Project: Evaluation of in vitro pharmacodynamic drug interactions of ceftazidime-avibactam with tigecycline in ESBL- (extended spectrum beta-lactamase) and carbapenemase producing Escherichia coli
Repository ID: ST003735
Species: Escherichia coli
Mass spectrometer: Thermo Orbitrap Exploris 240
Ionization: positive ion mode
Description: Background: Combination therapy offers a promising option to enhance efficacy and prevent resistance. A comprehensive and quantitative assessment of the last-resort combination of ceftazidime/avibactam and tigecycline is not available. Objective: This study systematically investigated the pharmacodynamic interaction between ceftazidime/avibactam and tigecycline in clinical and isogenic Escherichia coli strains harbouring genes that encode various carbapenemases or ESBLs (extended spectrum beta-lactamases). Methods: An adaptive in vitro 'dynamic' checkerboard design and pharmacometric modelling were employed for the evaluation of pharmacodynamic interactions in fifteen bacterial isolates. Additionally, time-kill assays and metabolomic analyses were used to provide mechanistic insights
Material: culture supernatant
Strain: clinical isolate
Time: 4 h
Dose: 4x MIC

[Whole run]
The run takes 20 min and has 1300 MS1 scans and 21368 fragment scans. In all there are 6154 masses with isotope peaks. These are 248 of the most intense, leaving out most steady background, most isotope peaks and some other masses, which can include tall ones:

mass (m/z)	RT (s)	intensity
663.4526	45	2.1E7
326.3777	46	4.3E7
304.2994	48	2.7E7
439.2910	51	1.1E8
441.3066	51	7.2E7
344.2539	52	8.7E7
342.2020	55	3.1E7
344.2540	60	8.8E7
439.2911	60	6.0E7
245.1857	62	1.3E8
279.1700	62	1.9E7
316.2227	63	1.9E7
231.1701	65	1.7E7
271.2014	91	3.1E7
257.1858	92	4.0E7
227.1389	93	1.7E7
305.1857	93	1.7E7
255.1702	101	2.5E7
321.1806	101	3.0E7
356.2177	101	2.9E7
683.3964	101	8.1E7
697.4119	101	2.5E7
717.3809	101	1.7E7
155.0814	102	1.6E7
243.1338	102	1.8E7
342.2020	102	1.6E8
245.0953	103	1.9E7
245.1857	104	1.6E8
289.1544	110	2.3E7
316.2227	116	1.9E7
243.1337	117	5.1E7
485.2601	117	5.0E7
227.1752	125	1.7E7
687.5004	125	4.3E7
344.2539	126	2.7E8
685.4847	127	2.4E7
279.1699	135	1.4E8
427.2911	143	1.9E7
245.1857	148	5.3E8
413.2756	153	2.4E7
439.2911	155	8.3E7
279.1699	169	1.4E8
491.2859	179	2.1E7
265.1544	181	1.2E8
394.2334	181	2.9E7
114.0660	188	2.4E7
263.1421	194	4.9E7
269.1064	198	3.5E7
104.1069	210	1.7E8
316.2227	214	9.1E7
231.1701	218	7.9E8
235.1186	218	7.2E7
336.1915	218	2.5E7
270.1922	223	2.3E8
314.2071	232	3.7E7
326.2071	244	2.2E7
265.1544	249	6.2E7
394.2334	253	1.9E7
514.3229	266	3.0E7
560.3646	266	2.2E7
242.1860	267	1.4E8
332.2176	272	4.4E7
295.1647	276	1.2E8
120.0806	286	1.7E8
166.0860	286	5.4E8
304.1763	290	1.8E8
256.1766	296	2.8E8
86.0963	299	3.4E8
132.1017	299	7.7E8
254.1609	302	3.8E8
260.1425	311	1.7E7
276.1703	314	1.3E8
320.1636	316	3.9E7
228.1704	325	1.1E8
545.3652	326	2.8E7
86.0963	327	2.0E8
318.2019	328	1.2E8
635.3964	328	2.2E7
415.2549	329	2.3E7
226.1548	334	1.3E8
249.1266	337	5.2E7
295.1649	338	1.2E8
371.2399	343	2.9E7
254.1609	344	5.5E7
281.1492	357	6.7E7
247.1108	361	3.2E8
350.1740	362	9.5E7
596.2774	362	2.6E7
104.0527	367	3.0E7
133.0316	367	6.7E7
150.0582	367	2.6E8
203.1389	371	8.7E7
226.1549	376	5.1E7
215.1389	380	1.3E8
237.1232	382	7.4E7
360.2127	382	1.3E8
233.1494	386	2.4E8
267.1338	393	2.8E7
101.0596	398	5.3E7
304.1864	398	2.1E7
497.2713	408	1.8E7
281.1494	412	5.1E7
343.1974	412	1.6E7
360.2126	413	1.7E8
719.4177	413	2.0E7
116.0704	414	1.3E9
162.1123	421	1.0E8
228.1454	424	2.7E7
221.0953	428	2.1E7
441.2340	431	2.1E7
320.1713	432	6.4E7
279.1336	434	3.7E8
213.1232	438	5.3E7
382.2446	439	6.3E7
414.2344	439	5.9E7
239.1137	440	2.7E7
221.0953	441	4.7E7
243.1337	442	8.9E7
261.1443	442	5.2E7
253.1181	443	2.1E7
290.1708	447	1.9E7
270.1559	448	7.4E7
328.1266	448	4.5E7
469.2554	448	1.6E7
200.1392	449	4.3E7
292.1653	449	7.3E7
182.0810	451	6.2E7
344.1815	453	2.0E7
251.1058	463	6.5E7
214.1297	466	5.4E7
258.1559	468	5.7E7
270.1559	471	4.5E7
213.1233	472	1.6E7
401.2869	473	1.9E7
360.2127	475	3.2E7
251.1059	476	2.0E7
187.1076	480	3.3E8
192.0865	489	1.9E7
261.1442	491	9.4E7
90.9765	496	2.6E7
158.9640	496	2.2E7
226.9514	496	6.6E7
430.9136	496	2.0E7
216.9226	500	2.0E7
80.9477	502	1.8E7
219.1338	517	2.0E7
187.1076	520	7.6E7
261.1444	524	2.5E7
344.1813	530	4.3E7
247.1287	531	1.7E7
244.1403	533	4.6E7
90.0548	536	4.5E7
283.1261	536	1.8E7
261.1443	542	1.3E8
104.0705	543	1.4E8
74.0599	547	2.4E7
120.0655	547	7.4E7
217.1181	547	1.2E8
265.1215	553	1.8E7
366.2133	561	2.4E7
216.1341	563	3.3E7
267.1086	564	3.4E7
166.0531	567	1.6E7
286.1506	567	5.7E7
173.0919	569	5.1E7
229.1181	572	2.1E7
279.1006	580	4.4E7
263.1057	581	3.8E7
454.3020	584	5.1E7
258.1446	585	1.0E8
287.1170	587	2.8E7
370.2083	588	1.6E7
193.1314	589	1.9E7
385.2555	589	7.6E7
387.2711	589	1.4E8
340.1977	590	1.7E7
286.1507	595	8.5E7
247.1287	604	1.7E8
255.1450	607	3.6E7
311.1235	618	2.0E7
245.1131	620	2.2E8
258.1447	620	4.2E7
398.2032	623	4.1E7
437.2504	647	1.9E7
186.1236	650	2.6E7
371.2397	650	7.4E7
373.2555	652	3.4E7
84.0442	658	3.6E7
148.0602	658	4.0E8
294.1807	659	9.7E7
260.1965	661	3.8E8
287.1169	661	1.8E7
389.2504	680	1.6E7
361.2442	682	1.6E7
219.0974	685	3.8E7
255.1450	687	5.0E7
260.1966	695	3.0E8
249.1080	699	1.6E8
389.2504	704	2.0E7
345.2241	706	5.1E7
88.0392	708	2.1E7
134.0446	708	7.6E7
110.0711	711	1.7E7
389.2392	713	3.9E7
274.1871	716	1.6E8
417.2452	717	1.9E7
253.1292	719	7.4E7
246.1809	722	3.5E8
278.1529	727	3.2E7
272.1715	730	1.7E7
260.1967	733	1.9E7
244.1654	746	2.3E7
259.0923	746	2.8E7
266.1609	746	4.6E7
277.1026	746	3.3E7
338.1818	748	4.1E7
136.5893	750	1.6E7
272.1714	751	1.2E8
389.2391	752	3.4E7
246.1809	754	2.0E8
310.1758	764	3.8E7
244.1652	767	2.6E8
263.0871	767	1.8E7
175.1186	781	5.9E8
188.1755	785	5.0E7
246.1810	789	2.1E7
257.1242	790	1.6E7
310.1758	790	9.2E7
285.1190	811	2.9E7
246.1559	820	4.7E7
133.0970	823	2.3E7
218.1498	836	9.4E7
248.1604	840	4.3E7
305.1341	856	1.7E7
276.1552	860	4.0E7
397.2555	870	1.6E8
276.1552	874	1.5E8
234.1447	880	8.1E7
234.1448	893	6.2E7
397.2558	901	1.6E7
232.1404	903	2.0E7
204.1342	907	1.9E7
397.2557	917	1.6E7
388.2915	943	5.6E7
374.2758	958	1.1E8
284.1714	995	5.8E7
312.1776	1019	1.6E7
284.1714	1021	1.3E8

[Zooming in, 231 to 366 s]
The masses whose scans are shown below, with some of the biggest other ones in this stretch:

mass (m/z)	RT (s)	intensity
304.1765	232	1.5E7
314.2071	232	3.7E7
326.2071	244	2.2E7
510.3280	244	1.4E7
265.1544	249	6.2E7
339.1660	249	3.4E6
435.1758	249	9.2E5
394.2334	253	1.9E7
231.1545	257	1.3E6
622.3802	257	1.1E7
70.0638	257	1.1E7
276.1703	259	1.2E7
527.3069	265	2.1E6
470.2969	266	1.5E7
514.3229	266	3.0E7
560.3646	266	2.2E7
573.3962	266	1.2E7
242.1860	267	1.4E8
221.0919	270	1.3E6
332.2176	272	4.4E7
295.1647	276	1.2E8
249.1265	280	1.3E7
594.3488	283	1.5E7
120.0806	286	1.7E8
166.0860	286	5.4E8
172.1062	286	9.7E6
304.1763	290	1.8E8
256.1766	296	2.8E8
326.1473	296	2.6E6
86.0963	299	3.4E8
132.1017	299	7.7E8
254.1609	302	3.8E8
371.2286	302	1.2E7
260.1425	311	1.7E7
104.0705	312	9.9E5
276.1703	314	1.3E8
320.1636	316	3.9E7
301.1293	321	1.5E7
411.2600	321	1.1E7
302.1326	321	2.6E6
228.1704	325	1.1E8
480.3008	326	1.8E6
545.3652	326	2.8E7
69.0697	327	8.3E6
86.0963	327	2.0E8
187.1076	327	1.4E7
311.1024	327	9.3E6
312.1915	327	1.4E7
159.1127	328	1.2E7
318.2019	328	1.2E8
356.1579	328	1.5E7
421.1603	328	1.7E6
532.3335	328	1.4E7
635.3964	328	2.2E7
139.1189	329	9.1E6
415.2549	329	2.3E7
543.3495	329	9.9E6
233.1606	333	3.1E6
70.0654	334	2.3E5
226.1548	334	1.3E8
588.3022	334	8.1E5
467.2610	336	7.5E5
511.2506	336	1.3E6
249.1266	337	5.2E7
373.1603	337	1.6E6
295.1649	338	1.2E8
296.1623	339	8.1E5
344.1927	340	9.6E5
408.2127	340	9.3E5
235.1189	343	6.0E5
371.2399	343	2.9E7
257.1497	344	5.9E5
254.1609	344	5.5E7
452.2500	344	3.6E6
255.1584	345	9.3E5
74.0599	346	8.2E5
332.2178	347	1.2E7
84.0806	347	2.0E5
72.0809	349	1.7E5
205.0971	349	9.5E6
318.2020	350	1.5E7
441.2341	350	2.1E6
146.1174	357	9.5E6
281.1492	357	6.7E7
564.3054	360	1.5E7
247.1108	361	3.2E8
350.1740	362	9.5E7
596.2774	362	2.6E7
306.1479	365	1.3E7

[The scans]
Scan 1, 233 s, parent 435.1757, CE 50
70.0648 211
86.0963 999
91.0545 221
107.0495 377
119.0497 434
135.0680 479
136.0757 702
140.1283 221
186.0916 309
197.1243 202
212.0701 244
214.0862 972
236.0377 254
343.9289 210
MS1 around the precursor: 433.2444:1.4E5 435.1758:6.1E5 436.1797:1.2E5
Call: By mass alone: 136.0757 C8H10NO+, 107.0495 C7H7O+, 91.0545 C7H7+, 86.0963 C5H12N+, 70.0648 C4H8N+. Commonly read as 136.0757 (tyrosine immonium), 91.0545 (benzyl or tropylium), 86.0963 (leucine or isoleucine immonium), though other structures fit.

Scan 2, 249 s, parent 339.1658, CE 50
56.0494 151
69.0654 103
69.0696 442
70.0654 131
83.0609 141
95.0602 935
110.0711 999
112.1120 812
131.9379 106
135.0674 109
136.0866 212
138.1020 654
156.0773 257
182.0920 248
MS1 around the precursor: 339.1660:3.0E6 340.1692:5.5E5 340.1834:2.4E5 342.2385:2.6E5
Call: Tentative composition C15H23N4O5+. (p = 0.73).
Peak assignments: 182.0920 C8H12N3O2+ | 156.0773 C6H10N3O2+ | 138.1020 C7H12N3+ | 136.0866 C7H10N3+ | 135.0674 C6H7N4+ | 112.1120 C7H14N+ | 110.0711 C5H8N3+ | 95.0602 C5H7N2+ | 83.0609 C4H7N2+ | 70.0654 C4H8N+ | 69.0696 C5H9+ | 56.0494 C3H6N+

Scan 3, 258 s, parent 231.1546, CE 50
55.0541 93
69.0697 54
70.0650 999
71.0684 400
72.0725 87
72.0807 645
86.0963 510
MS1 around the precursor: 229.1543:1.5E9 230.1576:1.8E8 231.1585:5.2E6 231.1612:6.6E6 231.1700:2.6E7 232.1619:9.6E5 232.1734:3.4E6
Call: Unassigned. The spectrum may be mixed.

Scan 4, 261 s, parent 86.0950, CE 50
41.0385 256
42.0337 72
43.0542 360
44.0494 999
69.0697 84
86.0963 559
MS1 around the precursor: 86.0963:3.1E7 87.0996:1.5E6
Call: Likely formula C5H11N ([M+H]+, ion C5H12N+). (p = 0.83).
Peak assignments: 86.0963 C5H12N+ precursor | 69.0697 C5H9+ | 44.0494 C2H6N+ | 43.0542 C3H7+ | 42.0337 C2H4N+ | 41.0385 C3H5+
Ranked candidates for C5H11N [M+H]+: Piperidine, C1CCNCC1 (0.11) | none of these (0.89)

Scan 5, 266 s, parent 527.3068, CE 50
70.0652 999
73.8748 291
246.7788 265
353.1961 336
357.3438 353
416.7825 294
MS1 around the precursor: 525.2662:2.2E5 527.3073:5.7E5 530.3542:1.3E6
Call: Tentative composition C25H43N4O8+. A better scan would help confirm this. (p = 0.80).
Peak assignments: 353.1961 C19H29O6+ | 70.0652 C4H8N+

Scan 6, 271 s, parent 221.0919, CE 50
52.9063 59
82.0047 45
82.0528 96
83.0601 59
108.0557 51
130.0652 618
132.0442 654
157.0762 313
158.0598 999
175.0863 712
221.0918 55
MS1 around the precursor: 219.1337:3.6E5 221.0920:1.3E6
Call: Tentatively Oxindolylalanine, NC(CC1C(=O)Nc2ccccc21)C(=O)O (C11H12N2O3, [M+H]+). (p = 0.57).
Peak assignments: 221.0918 C11H13N2O3+ precursor | 175.0863 C10H11N2O+ | 158.0598 C10H8NO+ | 157.0762 C10H9N2+ | 132.0442 C8H6NO+ | 130.0652 C9H8N+ | 83.0601 C4H7N2+
Ranked candidates for C11H12N2O3 [M+H]+: Oxindolylalanine, NC(CC1C(=O)Nc2ccccc21)C(=O)O (0.57) | O=C(O)C1CC2c3ccccc3NOC2N1 (0.06) | O=C(O)C1CC2(O)c3ccccc3NC2N1 (0.05) | none of these (0.32)

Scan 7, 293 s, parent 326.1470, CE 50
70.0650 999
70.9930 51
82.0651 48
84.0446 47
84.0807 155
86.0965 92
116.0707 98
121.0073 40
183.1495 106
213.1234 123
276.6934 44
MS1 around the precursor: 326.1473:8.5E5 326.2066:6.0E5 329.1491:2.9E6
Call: By mass alone: 116.0707 C5H10NO2+, 86.0965 C5H12N+, 84.0807 C5H10N+, 70.0650 C4H8N+. Commonly read as 84.0807 (lysine or pipecolate immonium), 70.0650 (proline immonium), though other structures fit.

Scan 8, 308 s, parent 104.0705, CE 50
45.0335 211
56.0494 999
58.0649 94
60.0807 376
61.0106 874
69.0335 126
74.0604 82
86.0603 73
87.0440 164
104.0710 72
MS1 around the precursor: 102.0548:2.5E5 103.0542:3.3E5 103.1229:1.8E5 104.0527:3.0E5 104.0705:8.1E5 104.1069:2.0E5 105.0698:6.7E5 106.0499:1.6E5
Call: Likely formula C4H9NO2 ([M+H]+, ion C4H10NO2+). (p = 0.84).
Peak assignments: 104.0710 C4H10NO2+ precursor | 87.0440 C4H7O2+ | 86.0603 C4H8NO+ | 74.0604 C3H8NO+ | 69.0335 C4H5O+ | 60.0807 C3H10N+ | 58.0649 C3H8N+ | 56.0494 C3H6N+ | 45.0335 C2H5O+
Ranked candidates for C4H9NO2 [M+H]+: (3-aminooxetan-3-yl)methanol, NC1(CO)COC1 (0.11) | none of these (0.89)

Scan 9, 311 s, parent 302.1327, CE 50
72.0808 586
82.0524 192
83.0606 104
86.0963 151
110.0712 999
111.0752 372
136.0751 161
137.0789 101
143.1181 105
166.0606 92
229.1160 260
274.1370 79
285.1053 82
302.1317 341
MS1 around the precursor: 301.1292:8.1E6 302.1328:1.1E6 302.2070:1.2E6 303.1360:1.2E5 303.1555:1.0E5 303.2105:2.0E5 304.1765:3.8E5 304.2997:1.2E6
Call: Likely formula C15H16N4O3 ([M+H]+, ion C15H17N4O3+). (p = 0.86) Class: Carboxylic acids and derivatives. What was isolated is the M+1 isotope of that ion. The spectrum may be mixed.

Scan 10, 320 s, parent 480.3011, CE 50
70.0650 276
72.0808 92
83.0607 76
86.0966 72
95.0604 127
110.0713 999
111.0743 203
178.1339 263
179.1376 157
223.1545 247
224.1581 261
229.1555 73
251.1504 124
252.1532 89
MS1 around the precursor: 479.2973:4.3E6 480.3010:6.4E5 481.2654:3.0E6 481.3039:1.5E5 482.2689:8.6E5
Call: Ion formula C23H39N6O5+; adduct and structure open. What was isolated is the M+1 isotope of that ion. (p = 0.98)

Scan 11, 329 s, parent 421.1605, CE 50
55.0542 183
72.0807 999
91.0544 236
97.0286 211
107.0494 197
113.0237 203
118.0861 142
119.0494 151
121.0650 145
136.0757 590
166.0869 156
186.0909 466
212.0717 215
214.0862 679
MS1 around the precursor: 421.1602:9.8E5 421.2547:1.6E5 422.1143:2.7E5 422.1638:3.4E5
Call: By mass alone: 136.0757 C8H10NO+, 121.0650 C8H9O+, 118.0861 C5H12NO2+, 113.0237 C5H5O3+, 107.0494 C7H7O+, 97.0286 C5H5O2+, 91.0544 C7H7+, 72.0807 C4H10N+, 55.0542 C4H7+. Commonly read as 136.0757 (tyrosine immonium), 91.0544 (benzyl or tropylium), though other structures fit.

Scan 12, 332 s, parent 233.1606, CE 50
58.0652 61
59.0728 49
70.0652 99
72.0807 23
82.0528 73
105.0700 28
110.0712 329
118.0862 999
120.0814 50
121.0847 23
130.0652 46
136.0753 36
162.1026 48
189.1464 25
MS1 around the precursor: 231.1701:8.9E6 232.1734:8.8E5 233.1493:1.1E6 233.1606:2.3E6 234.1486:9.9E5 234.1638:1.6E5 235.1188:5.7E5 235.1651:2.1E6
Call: Ion formula C9H21N4O3+; adduct and structure open. A better scan would help confirm this. (p = 0.91).
Peak assignments: 162.1026 C9H12N3+ | 120.0814 C8H10N+ | 118.0862 C5H12NO2+ | 110.0712 C5H8N3+ | 70.0652 C4H8N+ | 58.0652 C3H8N+

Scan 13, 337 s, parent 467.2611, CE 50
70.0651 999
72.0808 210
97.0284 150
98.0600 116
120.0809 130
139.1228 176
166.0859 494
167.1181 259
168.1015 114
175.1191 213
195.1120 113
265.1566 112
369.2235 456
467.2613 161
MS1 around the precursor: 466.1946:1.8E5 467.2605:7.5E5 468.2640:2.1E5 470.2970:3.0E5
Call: Tentative composition C21H35N6O6+. (p = 0.69).
Peak assignments: 467.2613 C21H35N6O6+ precursor | 369.2235 C16H29N6O4+ | 195.1120 C10H15N2O2+ | 175.1191 C6H15N4O2+ | 168.1015 C9H14NO2+ | 167.1181 C9H15N2O+ | 166.0859 C9H12NO2+ | 139.1228 C8H15N2+ | 120.0809 C8H10N+ | 98.0600 C5H8NO+ | 97.0284 C5H5O2+ | 72.0808 C4H10N+ | 70.0651 C4H8N+

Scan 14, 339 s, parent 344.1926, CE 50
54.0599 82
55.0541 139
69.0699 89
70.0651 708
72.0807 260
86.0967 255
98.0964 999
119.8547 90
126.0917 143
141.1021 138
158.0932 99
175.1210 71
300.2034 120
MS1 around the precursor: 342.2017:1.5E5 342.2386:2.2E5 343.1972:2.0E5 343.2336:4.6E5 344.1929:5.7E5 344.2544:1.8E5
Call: Formula candidates: C14H26N5O5+ 0.67. Top candidate: [M+H]+ of C14H25N5O5. Assuming C14H26N5O5+: fragment formulas: 300.2034 C13H26N5O3+, 158.0932 C6H12N3O2+, 141.1021 C7H13N2O+, 126.0917 C7H12NO+, 98.0964 C6H12N+, 86.0967 C5H12N+, 72.0807 C4H10N+, 70.0651 C4H8N+, 69.0699 C5H9+, 55.0541 C4H7+. Neutral losses: CO2 to 300.2034.

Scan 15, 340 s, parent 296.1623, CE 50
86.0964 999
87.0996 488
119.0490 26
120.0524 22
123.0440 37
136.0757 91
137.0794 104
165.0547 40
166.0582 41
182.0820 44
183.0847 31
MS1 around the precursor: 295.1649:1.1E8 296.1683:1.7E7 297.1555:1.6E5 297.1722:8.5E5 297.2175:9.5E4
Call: By mass alone: 136.0757 C8H10NO+, 86.0964 C5H12N+. Commonly read as 86.0964 (leucine or isoleucine immonium), though other structures fit. The spectrum may be mixed.

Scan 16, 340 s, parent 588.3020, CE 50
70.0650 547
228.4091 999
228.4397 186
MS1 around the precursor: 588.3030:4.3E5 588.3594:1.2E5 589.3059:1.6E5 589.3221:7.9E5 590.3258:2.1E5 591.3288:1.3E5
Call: Ion formula C29H42N5O8+; adduct and structure open. A better scan would help confirm this. Much of the strong signal is not assigned to this ion.

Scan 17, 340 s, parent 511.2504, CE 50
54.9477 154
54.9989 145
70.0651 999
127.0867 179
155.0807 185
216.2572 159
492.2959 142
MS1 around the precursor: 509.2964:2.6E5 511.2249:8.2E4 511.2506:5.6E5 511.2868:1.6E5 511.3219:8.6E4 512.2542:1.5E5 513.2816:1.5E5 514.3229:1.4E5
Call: Likely formula C22H34N6O8 ([M+H]+, ion C22H35N6O8+). A better scan would help confirm this. (p = 0.93).
Peak assignments: 155.0807 C7H11N2O2+ | 127.0867 C6H11N2O+ | 70.0651 C4H8N+
Ranked candidates for C22H34N6O8 [M+H]+: CC(NC(=O)C1CCCN1C(=O)CNC(=O)C1CC(O)CN1C(=O)C1CCCN1C(=O)CN)C(=O)O (0.48) | none of these (0.52)

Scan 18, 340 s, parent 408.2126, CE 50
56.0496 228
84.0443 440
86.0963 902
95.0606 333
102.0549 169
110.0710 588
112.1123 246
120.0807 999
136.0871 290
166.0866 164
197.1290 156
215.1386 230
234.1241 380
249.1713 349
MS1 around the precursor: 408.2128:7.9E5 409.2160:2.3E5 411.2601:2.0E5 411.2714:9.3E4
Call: Likely formula C20H29N3O6 ([M+H]+, ion C20H30N3O6+). (p = 0.99).
Peak assignments: 249.1713 C15H23NO2+• | 234.1241 C12H16N3O2+ | 215.1386 C10H19N2O3+ | 197.1290 C10H17N2O2+ | 166.0866 C9H12NO2+ | 136.0871 C7H10N3+ | 120.0807 C8H10N+ | 112.1123 C7H14N+ | 110.0710 C5H8N3+ | 102.0549 C4H8NO2+ | 95.0606 C5H7N2+ | 86.0963 C5H12N+ | 84.0443 C4H6NO+ | 56.0496 C3H6N+
Ranked candidates for C20H29N3O6 [M+H]+: Glu-Leu-Phe, CC(C)CC(NC(=O)C(N)CCC(=O)O)C(=O)NC(Cc1ccccc1)C(=O)O (0.16) | Glu-Ile-Phe, CCC(C)C(NC(=O)C(N)CCC(=O)O)C(=O)NC(Cc1ccccc1)C(=O)O (0.11) | none of these (0.73)

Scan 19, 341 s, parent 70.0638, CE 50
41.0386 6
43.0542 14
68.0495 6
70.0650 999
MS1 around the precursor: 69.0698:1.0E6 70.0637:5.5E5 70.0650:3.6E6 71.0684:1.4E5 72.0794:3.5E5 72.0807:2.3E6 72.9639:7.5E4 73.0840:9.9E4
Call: Elutes with scan 16, whose fragments include this mass, so it may be a piece formed before the scan. From this scan alone: Tentative composition C4H8N+. (p = 0.88).
Peak assignments: 70.0650 C4H8N+ precursor | 43.0542 C3H7+ | 41.0386 C3H5+

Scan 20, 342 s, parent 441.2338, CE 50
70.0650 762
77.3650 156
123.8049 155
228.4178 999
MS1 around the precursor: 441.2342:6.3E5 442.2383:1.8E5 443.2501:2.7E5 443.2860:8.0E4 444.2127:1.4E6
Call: Ion formula C20H33N4O7+; adduct and structure open. A better scan would help confirm this. Much of the strong signal is not assigned to this ion.

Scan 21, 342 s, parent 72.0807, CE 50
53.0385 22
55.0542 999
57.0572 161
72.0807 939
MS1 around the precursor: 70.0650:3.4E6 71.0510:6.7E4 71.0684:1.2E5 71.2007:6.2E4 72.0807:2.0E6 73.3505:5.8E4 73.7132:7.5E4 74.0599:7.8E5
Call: Ion formula C4H10N+; adduct and structure open. (p = 1.00).
Peak assignments: 72.0807 C4H10N+ precursor | 55.0542 C4H7+

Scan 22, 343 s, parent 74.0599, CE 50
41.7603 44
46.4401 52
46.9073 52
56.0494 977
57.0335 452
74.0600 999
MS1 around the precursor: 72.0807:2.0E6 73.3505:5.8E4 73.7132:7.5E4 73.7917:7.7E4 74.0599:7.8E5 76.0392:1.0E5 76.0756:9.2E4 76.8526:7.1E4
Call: Ion formula C3H8NO+; adduct and structure open. Possibly formed in the source. (p = 1.00).
Peak assignments: 74.0600 C3H8NO+ precursor | 57.0335 C3H5O+ | 56.0494 C3H6N+

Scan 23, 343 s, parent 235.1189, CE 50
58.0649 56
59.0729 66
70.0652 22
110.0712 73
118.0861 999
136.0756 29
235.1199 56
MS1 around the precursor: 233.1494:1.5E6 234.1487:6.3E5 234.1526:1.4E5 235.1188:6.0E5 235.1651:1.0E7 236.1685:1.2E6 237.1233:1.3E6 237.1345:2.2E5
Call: Likely Cyclo(his-pro), O=C1C(Cc2cnc[nH]2)N=C(O)C2CCCN12 (C11H14N4O2, [M+H]+). A better scan would help confirm this. (p = 0.81) The spectrum may be mixed.
Peak assignments: 235.1199 C11H15N4O2+ precursor | 118.0861 C5H12NO2+ | 110.0712 C5H8N3+ histidine immonium | 58.0649 C3H8N+
Ranked candidates for C11H14N4O2 [M+H]+: Cyclo(his-pro), O=C1C(Cc2cnc[nH]2)N=C(O)C2CCCN12 (0.81) | none of these (0.19)

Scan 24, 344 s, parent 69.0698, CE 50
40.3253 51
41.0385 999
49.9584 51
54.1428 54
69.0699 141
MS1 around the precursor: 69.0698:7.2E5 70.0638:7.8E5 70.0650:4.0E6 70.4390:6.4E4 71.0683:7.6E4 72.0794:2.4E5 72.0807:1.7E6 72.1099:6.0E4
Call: Tentative composition C5H9+. (p = 0.84).
Peak assignments: 69.0699 C5H9+ precursor | 41.0385 C3H5+

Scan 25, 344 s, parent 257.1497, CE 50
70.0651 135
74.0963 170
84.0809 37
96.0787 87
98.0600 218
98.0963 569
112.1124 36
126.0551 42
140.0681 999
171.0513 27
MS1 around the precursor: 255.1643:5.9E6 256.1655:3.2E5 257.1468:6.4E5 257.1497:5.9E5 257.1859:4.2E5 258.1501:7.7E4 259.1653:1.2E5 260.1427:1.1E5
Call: Ion formula C12H21N2O4+; adduct and structure open. A better scan would help confirm this. (p = 0.97) The spectrum may be mixed.
Peak assignments: 126.0551 C6H8NO2+ | 98.0963 C6H12N+ | 98.0600 C5H8NO+ | 74.0963 C4H12N+ | 70.0651 C4H8N+

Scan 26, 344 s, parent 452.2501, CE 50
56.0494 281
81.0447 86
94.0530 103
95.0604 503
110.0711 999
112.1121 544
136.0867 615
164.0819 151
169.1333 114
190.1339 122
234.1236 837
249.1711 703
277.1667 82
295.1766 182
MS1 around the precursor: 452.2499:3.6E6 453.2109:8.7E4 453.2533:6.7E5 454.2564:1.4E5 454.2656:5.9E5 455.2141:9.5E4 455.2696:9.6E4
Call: Tentative composition C21H34N5O6+. A better scan would help confirm this. (p = 0.77).
Peak assignments: 295.1766 C14H23N4O3+ | 249.1711 C13H21N4O+ | 234.1236 C12H16N3O2+ | 190.1339 C11H16N3+ | 169.1333 C9H17N2O+ | 164.0819 C8H10N3O+ | 136.0867 C7H10N3+ | 112.1121 C7H14N+ | 110.0711 C5H8N3+ | 95.0604 C5H7N2+ | 94.0530 C5H6N2+• | 81.0447 C4H5N2+ | 56.0494 C3H6N+

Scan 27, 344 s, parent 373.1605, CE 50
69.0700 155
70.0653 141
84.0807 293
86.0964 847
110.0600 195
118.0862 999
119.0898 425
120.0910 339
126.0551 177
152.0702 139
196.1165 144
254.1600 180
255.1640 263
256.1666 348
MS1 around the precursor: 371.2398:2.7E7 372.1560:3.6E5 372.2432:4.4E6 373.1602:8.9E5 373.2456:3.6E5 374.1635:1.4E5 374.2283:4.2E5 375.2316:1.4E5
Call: By mass alone: 152.0702 C8H10NO2+, 126.0551 C6H8NO2+, 118.0862 C5H12NO2+, 110.0600 C6H8NO+, 86.0964 C5H12N+, 84.0807 C5H10N+, 70.0653 C4H8N+, 69.0700 C5H9+. Commonly read as 86.0964 (leucine or isoleucine immonium), 84.0807 (lysine or pipecolate immonium), though other structures fit.

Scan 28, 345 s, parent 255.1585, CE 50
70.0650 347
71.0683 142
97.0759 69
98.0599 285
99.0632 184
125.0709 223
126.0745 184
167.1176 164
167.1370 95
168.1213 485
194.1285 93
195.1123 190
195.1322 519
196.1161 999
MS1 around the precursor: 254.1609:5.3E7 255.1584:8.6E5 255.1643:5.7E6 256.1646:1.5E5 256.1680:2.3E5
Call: By mass alone: 97.0759 C5H9N2+, 70.0650 C4H8N+. Commonly read as 70.0650 (proline immonium), though other structures fit. The spectrum may be mixed.

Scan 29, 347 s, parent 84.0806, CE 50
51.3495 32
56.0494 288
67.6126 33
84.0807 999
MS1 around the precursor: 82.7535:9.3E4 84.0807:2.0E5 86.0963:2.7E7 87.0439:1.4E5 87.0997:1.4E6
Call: Ion formula C5H10N+; adduct and structure open. A better scan would help confirm this. (p = 0.98).
Peak assignments: 84.0807 C5H10N+ precursor | 56.0494 C3H6N+

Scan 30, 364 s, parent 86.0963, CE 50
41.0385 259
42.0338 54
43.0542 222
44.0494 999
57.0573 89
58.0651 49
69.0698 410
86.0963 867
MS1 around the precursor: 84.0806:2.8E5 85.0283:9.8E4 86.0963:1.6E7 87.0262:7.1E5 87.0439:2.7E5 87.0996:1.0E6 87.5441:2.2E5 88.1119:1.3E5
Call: Ion formula C5H12N+; adduct and structure open. Possibly formed in the source. (p = 1.00).
Peak assignments: 86.0963 C5H12N+ precursor | 69.0698 C5H9+ | 58.0651 C3H8N+ | 44.0494 C2H6N+ | 43.0542 C3H7+ | 42.0338 C2H4N+ | 41.0385 C3H5+

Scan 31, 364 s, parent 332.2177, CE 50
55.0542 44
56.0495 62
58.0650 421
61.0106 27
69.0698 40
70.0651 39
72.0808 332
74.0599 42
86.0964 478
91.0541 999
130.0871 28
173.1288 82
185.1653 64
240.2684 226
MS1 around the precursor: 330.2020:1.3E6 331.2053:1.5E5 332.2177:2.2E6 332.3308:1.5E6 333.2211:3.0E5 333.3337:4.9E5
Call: Likely formula C15H29N3O5 ([M+H]+, ion C15H30N3O5+). (p = 0.96).
Peak assignments: 185.1653 C10H21N2O+ | 173.1288 C8H17N2O2+ | 91.0541 C7H7+ | 86.0964 C5H12N+ | 74.0599 C3H8NO+ | 72.0808 C4H10N+ | 69.0698 C5H9+ | 58.0650 C3H8N+ | 56.0495 C3H6N+ | 55.0542 C4H7+
Ranked candidates for C15H29N3O5 [M+H]+: Ile-Thr-Val, CCC(C)C(N)C(=O)NC(C(=O)NC(C(=O)O)C(C)C)C(C)O (0.50) | Leu-Thr-Val, CC(C)CC(N)C(=O)NC(C(=O)NC(C(=O)O)C(C)C)C(C)O (0.08) | none of these (0.42)

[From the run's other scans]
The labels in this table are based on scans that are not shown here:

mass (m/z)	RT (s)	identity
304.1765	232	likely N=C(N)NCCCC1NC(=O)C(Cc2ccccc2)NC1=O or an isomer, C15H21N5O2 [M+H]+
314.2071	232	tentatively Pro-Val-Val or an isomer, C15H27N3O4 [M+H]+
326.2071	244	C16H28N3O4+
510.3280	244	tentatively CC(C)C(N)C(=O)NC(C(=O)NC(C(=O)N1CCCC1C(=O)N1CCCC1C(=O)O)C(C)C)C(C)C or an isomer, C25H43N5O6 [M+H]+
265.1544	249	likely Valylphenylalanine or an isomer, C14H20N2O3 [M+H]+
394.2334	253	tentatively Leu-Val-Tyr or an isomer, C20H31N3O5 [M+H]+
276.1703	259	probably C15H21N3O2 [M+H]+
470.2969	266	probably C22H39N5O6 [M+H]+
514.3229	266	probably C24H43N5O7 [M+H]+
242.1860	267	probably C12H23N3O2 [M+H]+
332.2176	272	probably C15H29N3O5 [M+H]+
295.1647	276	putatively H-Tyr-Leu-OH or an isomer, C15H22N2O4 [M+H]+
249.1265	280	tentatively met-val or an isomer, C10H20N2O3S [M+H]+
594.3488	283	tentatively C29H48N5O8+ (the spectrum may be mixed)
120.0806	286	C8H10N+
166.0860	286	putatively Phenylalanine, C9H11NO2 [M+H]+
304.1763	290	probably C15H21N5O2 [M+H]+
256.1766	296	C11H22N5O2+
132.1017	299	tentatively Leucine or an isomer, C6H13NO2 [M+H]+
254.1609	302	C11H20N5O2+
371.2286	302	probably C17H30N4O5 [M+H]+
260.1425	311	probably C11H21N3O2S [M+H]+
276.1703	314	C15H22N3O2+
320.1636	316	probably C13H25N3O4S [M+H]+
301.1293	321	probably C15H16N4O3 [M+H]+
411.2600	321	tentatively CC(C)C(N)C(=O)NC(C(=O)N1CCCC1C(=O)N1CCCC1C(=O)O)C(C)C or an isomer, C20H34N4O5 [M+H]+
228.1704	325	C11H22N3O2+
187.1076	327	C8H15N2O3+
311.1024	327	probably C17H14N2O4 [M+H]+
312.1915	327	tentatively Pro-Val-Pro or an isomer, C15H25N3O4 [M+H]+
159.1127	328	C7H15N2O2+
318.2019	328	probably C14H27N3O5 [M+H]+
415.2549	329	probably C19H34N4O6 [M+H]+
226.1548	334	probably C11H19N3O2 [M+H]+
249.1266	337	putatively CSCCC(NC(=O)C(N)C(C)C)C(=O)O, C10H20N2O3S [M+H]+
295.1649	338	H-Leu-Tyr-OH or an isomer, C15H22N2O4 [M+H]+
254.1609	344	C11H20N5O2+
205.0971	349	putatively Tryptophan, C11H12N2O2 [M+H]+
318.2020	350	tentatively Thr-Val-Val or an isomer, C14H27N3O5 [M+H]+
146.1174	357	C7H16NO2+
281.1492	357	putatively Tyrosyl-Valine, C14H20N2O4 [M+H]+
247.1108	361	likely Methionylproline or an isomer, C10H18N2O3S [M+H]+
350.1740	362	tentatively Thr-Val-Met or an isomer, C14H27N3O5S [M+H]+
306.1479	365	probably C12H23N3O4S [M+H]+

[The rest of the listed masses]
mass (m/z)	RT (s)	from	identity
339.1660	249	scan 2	tentatively C15H23N4O5+
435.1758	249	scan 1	unknown
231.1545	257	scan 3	unknown
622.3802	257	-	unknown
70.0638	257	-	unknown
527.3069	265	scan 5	tentatively C25H43N4O8+
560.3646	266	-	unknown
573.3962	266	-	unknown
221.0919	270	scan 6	tentatively Oxindolylalanine, C11H12N2O3 [M+H]+
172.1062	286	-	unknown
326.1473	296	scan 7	unknown
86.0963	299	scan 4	probably C5H11N [M+H]+
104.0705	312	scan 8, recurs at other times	probably C4H9NO2 [M+H]+ (perhaps background, or a peak's tail)
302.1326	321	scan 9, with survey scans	probably an isotope peak of 301.1293
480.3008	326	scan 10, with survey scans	probably an isotope peak of 479.2972
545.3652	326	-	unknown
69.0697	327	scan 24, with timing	C5H9+, probably an in-source fragment of the molecule that gives 86.0963 (C5H12N+)
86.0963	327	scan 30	C5H12N+
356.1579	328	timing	probably [M+K]+ of the molecule that gives 318.2019 (C14H27N3O5)
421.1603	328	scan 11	unknown
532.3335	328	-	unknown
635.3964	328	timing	probably [2M+H]+ of the molecule that gives 318.2019 (C14H27N3O5)
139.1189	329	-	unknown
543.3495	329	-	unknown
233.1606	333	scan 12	probably C9H21N4O3+
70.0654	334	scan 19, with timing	C4H8N+, probably an in-source fragment of the molecule that gives 588.3022 (C29H42N5O8+)
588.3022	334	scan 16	probably C29H42N5O8+ (the spectrum may be mixed)
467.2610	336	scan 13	tentatively C21H35N6O6+
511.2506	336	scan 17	probably C22H34N6O8 [M+H]+
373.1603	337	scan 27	unknown
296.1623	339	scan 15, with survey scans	probably an isotope peak of 295.1649
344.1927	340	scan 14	unknown
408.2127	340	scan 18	probably C20H29N3O6 [M+H]+
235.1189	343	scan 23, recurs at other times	likely Cyclo(his-pro), C11H14N4O2 [M+H]+ (the spectrum may be mixed) (perhaps background, or a peak's tail)
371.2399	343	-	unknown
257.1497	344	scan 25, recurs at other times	probably C12H21N2O4+ (the spectrum may be mixed) (perhaps background, or a peak's tail)
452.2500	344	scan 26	tentatively C21H34N5O6+
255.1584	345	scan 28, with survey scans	probably an isotope peak of 254.1609
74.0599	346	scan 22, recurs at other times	C3H8NO+ (perhaps background, or a peak's tail)
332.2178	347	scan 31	probably C15H29N3O5 [M+H]+
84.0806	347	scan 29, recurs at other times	probably C5H10N+ (perhaps background, or a peak's tail)
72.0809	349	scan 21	C4H10N+
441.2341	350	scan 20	probably C20H33N4O7+ (the spectrum may be mixed)
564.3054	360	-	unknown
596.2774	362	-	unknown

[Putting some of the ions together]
- At 328 s, 3 masses probably come from one molecule, C14H27N3O5: 318.2019 [M+H]+, 356.1579 [M+K]+ and 635.3964 [2M+H]+.